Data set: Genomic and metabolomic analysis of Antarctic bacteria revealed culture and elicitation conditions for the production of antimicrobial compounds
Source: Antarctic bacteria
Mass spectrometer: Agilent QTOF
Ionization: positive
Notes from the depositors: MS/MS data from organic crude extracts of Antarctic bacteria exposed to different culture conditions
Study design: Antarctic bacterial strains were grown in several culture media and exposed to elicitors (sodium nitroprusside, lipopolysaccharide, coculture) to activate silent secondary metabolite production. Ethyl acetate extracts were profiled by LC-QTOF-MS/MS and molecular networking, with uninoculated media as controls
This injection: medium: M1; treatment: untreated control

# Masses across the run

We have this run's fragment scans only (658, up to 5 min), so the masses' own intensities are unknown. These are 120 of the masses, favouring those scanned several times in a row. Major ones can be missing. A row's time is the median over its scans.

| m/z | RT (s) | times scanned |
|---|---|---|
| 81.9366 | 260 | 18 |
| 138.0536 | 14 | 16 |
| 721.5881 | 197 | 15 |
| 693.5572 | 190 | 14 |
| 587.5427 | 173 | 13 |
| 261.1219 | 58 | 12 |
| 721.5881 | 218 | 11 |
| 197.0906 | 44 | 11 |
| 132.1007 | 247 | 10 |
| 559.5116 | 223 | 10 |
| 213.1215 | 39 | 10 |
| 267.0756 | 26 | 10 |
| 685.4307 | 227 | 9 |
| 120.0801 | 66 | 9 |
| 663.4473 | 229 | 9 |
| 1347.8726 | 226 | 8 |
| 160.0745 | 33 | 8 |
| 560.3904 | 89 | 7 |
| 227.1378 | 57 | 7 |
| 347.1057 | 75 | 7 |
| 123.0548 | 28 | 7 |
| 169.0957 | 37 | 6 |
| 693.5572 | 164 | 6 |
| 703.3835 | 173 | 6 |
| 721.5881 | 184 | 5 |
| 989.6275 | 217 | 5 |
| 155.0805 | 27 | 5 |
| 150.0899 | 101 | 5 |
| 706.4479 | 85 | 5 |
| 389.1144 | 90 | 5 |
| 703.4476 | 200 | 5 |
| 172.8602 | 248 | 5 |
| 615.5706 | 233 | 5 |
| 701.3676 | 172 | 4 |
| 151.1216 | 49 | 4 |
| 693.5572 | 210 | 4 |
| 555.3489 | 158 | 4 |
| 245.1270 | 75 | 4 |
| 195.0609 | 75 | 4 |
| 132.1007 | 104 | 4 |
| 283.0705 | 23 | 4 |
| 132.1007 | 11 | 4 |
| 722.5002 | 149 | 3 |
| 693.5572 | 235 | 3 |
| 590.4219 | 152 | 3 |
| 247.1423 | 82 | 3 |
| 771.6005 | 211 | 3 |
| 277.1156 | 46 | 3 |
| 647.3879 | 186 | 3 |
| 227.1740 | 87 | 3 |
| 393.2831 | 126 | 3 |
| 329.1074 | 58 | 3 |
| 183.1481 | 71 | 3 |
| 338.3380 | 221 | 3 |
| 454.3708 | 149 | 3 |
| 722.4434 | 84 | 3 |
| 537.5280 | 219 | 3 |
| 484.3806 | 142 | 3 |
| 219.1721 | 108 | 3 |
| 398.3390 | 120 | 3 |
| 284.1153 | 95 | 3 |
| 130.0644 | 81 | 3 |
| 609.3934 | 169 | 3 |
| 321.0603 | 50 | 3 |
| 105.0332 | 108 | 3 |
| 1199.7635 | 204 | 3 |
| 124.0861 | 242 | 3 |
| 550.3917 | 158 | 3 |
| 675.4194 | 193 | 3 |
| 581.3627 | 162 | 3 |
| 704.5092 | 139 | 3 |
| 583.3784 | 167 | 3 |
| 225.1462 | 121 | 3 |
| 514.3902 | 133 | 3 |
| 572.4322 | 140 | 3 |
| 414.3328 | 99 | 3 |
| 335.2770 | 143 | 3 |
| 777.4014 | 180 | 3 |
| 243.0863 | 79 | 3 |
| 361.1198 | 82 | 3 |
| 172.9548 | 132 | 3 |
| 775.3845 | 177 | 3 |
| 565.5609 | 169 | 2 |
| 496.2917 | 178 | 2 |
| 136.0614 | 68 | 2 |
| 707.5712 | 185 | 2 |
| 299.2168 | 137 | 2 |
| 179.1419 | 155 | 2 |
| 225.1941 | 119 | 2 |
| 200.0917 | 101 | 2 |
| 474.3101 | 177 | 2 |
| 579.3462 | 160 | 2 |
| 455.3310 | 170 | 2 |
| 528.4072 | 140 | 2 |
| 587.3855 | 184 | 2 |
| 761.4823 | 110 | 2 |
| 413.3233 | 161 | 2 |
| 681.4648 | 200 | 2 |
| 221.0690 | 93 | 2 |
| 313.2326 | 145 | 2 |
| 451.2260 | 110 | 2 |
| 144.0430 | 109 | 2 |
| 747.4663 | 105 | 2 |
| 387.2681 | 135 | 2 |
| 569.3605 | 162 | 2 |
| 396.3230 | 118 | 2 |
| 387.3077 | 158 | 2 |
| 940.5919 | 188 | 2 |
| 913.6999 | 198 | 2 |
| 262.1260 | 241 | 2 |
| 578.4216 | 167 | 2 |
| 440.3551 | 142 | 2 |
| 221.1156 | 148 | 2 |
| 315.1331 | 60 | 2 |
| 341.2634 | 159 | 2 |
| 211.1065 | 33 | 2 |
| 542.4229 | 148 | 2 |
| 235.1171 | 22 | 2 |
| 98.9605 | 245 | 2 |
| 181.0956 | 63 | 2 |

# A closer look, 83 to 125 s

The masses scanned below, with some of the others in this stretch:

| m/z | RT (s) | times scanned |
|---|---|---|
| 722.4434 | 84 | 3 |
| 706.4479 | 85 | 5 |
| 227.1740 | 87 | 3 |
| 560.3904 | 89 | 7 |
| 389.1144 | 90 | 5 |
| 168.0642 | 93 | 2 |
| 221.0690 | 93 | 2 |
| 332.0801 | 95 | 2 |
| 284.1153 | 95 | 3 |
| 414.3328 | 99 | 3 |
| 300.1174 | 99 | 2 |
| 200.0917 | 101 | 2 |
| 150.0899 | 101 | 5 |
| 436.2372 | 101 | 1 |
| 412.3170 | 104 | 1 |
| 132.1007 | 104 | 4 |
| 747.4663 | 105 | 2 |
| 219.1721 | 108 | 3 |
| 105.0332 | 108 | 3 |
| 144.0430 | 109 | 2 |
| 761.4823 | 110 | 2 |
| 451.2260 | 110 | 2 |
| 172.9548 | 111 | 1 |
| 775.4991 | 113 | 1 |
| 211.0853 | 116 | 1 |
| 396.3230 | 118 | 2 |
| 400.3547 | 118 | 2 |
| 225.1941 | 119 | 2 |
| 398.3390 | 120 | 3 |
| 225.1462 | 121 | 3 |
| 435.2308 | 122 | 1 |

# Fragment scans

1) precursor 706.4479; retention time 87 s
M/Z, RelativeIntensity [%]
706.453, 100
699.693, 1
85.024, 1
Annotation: Best ion formula, uncertain: C39H64NO10+. A better scan would help confirm this.

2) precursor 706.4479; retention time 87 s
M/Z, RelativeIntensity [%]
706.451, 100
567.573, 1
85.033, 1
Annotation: Best ion formula, uncertain: C39H64NO10+. A better scan would help confirm this.

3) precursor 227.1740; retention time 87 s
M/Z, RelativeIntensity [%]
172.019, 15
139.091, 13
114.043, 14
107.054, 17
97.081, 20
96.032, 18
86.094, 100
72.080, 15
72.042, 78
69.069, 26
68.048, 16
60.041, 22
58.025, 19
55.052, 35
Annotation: Best ion formula, uncertain: C12H23N2O2+. Some main peaks are unassigned, so the spectrum may be mixed.

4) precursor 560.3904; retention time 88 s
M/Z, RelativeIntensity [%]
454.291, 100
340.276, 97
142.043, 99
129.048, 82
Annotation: Best ion formula, uncertain: C33H54NO6+. A better scan would help confirm this.

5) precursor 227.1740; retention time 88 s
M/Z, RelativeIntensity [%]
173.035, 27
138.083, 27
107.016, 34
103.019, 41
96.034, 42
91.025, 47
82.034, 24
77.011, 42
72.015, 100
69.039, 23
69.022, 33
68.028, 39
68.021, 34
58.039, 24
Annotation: Best ion formula, uncertain: C12H23N2O2+. A better scan would help confirm this. Some main peaks are unassigned, so the spectrum may be mixed.

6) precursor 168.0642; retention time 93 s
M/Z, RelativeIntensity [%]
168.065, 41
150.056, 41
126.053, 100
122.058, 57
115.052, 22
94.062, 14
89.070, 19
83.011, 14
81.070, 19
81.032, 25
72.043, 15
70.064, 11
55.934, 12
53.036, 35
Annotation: Likely formula C8H9NO3 ([M+H]+, ion C8H10NO3+). A better scan would help confirm this.
Assigned peaks: 168.065 C8H10NO3+ (precursor); 150.056 C8H8NO2+ loss of H2O; 126.053 C6H8NO2+ loss of C2H2O; 122.058 C7H8NO+ loss of CH2O2; 81.070 C6H9+ loss of C2HNO3; 81.032 C5H5O+ loss of C3H5NO2; 72.043 C3H6NO+ loss of C5H4O2; 70.064 C4H8N+ loss of C4H2O3

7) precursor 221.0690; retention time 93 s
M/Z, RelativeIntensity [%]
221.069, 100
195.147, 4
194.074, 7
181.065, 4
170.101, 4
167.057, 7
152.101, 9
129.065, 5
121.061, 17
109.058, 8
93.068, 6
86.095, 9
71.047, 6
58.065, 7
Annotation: Best ion formula, uncertain: C14H9N2O+. A better scan would help confirm this.

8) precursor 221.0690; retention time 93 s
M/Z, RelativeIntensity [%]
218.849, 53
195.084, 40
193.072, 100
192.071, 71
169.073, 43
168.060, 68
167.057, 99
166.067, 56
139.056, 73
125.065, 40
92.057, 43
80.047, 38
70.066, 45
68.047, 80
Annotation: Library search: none. No formula scored well. Fragments with one fitting formula: 70.066 C4H8N+.

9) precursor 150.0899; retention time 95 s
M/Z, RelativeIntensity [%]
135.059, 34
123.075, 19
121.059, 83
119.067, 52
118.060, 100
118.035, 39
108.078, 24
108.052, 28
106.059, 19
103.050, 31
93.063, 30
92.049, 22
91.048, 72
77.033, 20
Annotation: Best ion formula, uncertain: C9H12NO+. Some main peaks are unassigned, so the spectrum may be mixed.

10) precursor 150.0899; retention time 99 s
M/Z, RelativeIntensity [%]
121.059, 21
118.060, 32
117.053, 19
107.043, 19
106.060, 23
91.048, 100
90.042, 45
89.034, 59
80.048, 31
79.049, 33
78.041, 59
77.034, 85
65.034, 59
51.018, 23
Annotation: Best ion formula, uncertain: C9H12NO+. Some main peaks are unassigned, so the spectrum may be mixed.

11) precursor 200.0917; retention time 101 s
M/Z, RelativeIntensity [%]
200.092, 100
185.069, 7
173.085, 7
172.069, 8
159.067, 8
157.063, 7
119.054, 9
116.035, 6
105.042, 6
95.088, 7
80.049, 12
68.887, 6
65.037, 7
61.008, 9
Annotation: Best ion formula, uncertain: C10H10N5+.

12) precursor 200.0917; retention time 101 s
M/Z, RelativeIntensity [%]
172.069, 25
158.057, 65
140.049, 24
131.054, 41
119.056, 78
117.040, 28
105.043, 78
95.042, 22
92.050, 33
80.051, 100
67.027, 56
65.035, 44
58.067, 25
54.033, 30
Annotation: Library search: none. No formula scored well. Precursor loses C6H10O4 to 54.033. Fragments with one fitting formula: 92.050 C6H6N+, 54.033 C3H4N+.

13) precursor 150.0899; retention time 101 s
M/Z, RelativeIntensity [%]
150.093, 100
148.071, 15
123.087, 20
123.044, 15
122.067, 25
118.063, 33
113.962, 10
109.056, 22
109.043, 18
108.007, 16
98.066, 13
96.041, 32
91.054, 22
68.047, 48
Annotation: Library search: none. No formula scored well. Precursor loses CH4O to 118.063. Fragments with one fitting formula: 91.054 C7H7+.

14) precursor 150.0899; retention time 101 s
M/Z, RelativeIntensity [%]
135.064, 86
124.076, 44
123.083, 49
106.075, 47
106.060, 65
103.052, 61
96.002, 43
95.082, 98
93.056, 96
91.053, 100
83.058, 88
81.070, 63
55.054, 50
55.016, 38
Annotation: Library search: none. No formula scored well. Fragments with one fitting formula: 81.070 C6H9+, 55.054 C4H7+.

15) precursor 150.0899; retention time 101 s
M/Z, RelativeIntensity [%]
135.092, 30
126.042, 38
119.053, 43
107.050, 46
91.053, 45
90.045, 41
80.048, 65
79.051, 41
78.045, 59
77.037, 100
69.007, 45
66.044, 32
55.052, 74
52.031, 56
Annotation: Likely formula C9H11NO ([M+H]+, ion C9H12NO+).
Assigned peaks: 107.050 C7H7O+ loss of C2H5N; 91.053 C7H7+ loss of C2H5NO; 80.048 C5H6N+ loss of C4H6O; 77.037 C6H5+ loss of C3H7NO

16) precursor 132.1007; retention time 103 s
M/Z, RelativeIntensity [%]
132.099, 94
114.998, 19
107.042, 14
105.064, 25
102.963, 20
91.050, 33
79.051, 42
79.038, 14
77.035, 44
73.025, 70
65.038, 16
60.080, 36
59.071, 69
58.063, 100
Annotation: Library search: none. No formula scored well. Fragments with one fitting formula: 60.080 C3H10N+.

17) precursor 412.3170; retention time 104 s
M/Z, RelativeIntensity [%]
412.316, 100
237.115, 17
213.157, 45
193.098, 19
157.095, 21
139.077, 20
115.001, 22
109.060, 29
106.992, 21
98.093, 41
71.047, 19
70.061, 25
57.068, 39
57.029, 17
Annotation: Best ion formula, uncertain: C27H42NO2+. A better scan would help confirm this. Some main peaks are unassigned, so the spectrum may be mixed.

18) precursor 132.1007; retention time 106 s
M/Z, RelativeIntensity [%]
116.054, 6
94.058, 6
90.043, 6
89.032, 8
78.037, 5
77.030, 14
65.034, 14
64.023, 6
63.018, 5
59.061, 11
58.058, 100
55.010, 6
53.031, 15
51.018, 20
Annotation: Best ion formula, uncertain: C6H14NO2+. A better scan would help confirm this. Some main peaks are unassigned, so the spectrum may be mixed.

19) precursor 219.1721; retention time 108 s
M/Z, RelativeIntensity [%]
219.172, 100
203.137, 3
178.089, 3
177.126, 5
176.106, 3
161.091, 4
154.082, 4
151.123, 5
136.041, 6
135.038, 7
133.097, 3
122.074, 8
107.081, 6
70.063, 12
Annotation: Ion formula C15H23O+; adduct and structure open. A better scan would help confirm this.

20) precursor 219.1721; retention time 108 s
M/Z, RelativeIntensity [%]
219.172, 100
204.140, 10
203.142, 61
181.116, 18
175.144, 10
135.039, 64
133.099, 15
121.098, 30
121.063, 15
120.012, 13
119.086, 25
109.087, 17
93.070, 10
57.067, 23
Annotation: Best ion formula, uncertain: C15H23O+. Some main peaks are unassigned, so the spectrum may be mixed.

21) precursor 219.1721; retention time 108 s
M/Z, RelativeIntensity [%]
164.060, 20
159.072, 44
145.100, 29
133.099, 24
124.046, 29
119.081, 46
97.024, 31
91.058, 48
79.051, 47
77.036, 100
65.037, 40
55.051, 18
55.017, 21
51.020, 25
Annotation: Best ion formula, uncertain: C15H23O+. Some main peaks are unassigned, so the spectrum may be mixed.

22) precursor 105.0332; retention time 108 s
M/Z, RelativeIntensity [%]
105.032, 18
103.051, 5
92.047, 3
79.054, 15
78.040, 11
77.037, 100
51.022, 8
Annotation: Best ion formula, uncertain: C7H5O+. A better scan would help confirm this.
Assigned peaks: 105.032 C7H5O+ (precursor); 77.037 C6H5+ loss of CO; 51.022 C4H3+ loss of C3H2O

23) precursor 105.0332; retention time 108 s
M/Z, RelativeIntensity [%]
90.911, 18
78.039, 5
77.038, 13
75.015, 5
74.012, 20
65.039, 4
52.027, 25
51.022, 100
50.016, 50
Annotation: Best ion formula, uncertain: C7H5O+.
Assigned peaks: 77.038 C6H5+ loss of CO; 51.022 C4H3+ loss of C3H2O
Candidates for C7H4O [M+H]+, with the chance of each: bicyclo[4.1.0]hepta-1,3,5-trien-7-one, O=c1c2ccccc12 (0.15); C#CC=CC#CC=O (in silico) (0.06); bicyclo[2.2.0]hexa-1(4),2,5-triene-2-carbaldehyde, O=Cc1cc2ccc1=2 (0.03); none of these (0.76)

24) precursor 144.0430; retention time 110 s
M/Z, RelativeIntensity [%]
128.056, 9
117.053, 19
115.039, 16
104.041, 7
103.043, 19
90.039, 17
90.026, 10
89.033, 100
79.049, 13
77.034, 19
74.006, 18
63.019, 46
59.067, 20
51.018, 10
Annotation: Best ion formula, uncertain: C9H6NO+. A better scan would help confirm this. Some main peaks are unassigned, so the spectrum may be mixed.

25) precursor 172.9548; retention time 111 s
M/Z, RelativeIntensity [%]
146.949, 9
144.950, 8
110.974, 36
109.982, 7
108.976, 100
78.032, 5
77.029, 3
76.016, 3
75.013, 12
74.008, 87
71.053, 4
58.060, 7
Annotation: Best ion formula, uncertain: C7H3Cl2O+. A better scan would help confirm this. Some main peaks are unassigned, so the spectrum may be mixed.

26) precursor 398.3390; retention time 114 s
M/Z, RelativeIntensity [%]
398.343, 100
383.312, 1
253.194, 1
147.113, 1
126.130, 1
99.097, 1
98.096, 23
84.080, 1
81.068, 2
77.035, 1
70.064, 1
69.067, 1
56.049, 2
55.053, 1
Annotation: [M+H]+ of C27H43NO; a weak lead is Solanidine, CC1CCC2C(C)C3C(CC4C5CC=C6CC(O)CCC6(C)C5CCC43C)N2C1 or something close to it.
Assigned peaks: 398.343 C27H44NO+ (precursor); 98.096 C6H12N+; 84.080 C5H10N+; 56.049 C3H6N+; 55.053 C4H7+
Candidates for C27H43NO [M+H]+, with the chance of each: Solanidine, CC1CCC2C(C)C3C(CC4C5CC=C6CC(O)CCC6(C)C5CCC43C)N2C1 (0.47); CC1CCC2C(C)C3(C)C4CCC5C(CC=C6CC(O)CCC65C)C4CC3N2C1 (0.07); CC1CCC2C(C)C3CCC4C5CC=C6CC(O)CCC6(C)C5CCC34CN2C1 (0.06); Veralinine, CC1CCC(C(C)C2(C)CCC3C2=CCC2C3CC=C3CC(O)CCC32C)NC1 (0.05); CC1CCC2C(C)C3CCC4C(CC5C4CC=C4CC(O)CCC45C)C3CN2C1 (0.04); none of these (0.31)

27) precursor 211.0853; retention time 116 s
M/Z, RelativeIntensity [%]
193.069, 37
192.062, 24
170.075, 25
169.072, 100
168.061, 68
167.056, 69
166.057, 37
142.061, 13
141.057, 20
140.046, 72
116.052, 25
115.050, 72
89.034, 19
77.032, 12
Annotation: Ion formula C13H11N2O+; adduct and structure open. A better scan would help confirm this. Some main peaks are unassigned, so the spectrum may be mixed.

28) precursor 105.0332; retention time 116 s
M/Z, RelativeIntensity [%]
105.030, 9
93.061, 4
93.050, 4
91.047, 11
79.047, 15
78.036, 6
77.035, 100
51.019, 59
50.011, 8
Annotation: Best ion formula, uncertain: C7H5O+. A better scan would help confirm this.

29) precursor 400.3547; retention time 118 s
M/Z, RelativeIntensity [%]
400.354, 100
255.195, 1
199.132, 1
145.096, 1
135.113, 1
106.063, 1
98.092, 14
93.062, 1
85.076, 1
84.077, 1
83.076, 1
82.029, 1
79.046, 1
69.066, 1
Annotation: Ion formula C27H46NO+; adduct and structure open. A better scan would help confirm this.

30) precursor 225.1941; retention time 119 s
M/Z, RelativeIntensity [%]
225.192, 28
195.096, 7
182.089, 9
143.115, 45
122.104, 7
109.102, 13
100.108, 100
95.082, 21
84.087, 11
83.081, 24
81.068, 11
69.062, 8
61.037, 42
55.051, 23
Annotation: [M+H]+ of C13H24N2O; best candidate, uncertain: Dicyclohexylurea, O=C(NC1CCCCC1)NC1CCCCC1. Some main peaks are unassigned, so the spectrum may be mixed.

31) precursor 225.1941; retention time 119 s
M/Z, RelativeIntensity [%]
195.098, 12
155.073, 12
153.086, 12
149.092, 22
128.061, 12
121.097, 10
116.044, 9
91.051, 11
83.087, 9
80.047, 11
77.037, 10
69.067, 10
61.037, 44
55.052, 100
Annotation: Best ion formula, uncertain: C13H25N2O+. Some main peaks are unassigned, so the spectrum may be mixed.

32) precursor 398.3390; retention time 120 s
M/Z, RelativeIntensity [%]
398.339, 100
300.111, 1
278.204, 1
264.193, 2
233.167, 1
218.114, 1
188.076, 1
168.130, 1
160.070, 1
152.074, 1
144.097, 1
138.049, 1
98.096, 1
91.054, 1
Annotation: Ion formula C27H44NO+; adduct and structure open. A better scan would help confirm this.

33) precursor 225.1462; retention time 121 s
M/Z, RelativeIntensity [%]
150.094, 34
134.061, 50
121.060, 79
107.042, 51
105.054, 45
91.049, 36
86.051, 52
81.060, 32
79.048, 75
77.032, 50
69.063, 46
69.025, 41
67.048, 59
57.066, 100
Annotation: Ion formula C13H21O3+; adduct and structure open. A better scan would help confirm this. Some main peaks are unassigned, so the spectrum may be mixed.

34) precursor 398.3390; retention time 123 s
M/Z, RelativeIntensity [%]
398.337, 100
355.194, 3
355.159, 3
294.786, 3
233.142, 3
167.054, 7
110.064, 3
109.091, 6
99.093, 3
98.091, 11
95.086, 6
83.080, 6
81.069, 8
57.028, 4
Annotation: Best ion formula, uncertain: C27H44NO+. A better scan would help confirm this.

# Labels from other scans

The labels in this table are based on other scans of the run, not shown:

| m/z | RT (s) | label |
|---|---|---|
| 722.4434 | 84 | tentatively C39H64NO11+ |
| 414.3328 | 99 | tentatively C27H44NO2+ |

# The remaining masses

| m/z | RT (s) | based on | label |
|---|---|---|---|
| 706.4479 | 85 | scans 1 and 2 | tentatively C39H64NO10+ |
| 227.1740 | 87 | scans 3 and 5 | tentatively C12H23N2O2+ (the spectrum may be mixed) |
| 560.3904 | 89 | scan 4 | tentatively C33H54NO6+ |
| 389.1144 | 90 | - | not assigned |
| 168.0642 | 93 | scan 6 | probably C8H9NO3 [M+H]+ |
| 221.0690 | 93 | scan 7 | tentatively C14H9N2O+ |
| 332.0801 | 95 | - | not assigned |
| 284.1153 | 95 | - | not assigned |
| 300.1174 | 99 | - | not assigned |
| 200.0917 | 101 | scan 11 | tentatively C10H10N5+ |
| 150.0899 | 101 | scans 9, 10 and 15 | probably C9H11NO [M+H]+ |
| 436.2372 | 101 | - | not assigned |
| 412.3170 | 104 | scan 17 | tentatively C27H42NO2+ (the spectrum may be mixed) |
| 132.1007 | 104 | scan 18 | tentatively C6H14NO2+ (the spectrum may be mixed) |
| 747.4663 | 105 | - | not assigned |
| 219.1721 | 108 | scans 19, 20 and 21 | probably C15H23O+ |
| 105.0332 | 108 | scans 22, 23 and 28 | tentatively C7H5O+ |
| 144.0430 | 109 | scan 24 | tentatively C9H6NO+ (the spectrum may be mixed) |
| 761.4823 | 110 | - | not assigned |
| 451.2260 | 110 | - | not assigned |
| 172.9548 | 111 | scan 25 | tentatively C7H3Cl2O+ (the spectrum may be mixed) |
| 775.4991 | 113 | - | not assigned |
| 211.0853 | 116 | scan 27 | probably C13H11N2O+ (the spectrum may be mixed) |
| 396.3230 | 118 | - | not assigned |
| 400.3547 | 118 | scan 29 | probably C27H46NO+ |
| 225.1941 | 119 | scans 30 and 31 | tentatively Dicyclohexylurea, C13H24N2O [M+H]+ (the spectrum may be mixed), usually a lab contaminant |
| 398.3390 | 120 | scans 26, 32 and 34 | tentatively Solanidine or an isomer, C27H43NO [M+H]+ |
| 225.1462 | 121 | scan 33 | probably C13H21O3+ (the spectrum may be mixed) |
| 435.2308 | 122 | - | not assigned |